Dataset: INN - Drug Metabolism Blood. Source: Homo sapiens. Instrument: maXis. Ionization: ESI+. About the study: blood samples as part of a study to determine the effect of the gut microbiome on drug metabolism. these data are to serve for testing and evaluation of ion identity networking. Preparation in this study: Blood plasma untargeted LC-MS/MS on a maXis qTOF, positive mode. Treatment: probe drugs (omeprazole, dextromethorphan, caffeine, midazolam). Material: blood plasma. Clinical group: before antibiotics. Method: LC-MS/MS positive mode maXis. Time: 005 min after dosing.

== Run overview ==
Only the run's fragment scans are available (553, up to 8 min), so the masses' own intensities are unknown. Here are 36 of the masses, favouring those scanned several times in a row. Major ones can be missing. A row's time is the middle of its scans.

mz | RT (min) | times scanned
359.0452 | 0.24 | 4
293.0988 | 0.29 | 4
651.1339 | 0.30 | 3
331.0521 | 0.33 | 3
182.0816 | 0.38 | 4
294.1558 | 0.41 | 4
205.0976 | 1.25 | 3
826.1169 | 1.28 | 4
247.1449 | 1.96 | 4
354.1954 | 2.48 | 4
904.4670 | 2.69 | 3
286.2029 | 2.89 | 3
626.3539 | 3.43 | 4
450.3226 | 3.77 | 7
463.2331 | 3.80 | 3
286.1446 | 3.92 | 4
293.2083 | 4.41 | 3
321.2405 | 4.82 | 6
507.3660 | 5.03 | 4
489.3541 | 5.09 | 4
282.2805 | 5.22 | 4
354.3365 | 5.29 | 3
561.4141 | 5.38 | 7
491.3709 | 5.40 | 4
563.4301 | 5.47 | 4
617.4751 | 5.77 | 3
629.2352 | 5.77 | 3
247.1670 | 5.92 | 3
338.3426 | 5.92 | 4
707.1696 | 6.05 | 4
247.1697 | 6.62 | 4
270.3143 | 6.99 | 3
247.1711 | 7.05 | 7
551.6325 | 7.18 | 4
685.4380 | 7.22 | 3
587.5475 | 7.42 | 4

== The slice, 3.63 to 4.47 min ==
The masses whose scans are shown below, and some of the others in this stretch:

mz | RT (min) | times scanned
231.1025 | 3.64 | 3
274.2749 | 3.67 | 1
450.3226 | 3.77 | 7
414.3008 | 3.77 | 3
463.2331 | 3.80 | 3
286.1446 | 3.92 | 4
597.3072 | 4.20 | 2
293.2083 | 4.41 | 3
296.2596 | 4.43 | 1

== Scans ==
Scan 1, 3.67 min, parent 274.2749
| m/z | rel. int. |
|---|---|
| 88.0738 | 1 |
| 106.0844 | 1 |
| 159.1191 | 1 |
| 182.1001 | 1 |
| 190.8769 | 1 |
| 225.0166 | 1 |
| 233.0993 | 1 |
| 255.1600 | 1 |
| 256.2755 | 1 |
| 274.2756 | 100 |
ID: Tentative composition C16H36NO2+.

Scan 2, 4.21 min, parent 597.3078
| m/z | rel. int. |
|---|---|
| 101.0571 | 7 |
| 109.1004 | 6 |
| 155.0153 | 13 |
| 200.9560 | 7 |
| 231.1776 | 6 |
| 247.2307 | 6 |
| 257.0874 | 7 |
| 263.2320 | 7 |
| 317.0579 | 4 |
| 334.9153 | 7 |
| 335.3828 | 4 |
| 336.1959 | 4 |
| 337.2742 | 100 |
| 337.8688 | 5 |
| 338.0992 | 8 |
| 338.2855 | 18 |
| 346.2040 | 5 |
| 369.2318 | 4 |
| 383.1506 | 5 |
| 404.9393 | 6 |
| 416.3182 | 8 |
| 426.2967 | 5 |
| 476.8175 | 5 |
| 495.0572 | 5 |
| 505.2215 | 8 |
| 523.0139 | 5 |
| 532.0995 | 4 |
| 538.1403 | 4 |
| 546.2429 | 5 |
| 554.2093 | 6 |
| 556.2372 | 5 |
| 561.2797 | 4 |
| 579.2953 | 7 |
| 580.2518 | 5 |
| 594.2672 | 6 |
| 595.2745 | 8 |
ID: A weak lead: LPI 18:2, C27H49O12P, [M+H]+. A better scan would help confirm this.
Assigned peaks: 109.1004: C8H13+ | 257.0874: C8H17O9+ | 337.2742: C21H37O3+ | 579.2953: C27H48O11P+

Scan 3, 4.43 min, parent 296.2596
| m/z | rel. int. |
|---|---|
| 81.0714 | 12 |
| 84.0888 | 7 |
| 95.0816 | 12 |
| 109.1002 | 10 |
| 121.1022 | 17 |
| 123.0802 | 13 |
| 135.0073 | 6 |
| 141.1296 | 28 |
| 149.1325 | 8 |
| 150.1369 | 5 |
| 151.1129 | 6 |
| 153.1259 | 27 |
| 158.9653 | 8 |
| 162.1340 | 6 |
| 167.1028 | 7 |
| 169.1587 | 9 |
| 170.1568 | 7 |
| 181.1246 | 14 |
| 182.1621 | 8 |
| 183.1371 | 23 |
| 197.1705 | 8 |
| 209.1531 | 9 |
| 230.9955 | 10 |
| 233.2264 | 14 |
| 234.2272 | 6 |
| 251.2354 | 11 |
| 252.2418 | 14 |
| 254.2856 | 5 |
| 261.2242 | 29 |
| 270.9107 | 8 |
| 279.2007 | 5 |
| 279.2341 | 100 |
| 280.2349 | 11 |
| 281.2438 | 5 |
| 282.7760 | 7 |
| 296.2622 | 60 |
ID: Tentative composition C18H34NO2+.
Assigned peaks: 81.0714: C6H9+ | 109.1002: C8H13+ | 121.1022: C9H13+ | 123.0802: C8H11O+ | 149.1325: C11H17+ | 151.1129: C10H15O+ | 153.1259: C10H17O+ | 169.1587: C11H21O+ | 183.1371: C11H19O2+ | 209.1531: C13H21O2+ | 233.2264: C17H29+ | 251.2354: C17H31O+ | 261.2242: C18H29O+ | 279.2341: C18H31O2+

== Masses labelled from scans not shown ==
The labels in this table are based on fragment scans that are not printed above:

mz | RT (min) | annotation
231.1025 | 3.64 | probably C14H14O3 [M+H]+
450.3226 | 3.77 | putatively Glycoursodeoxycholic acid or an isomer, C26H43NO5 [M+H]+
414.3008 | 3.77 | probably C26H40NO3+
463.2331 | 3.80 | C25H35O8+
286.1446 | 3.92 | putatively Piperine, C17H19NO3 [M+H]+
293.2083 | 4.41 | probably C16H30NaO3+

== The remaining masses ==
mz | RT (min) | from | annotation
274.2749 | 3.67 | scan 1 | tentatively C16H36NO2+
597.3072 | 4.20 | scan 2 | tentatively LPI 18:2, C27H49O12P [M+H]+
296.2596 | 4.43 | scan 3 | tentatively C18H34NO2+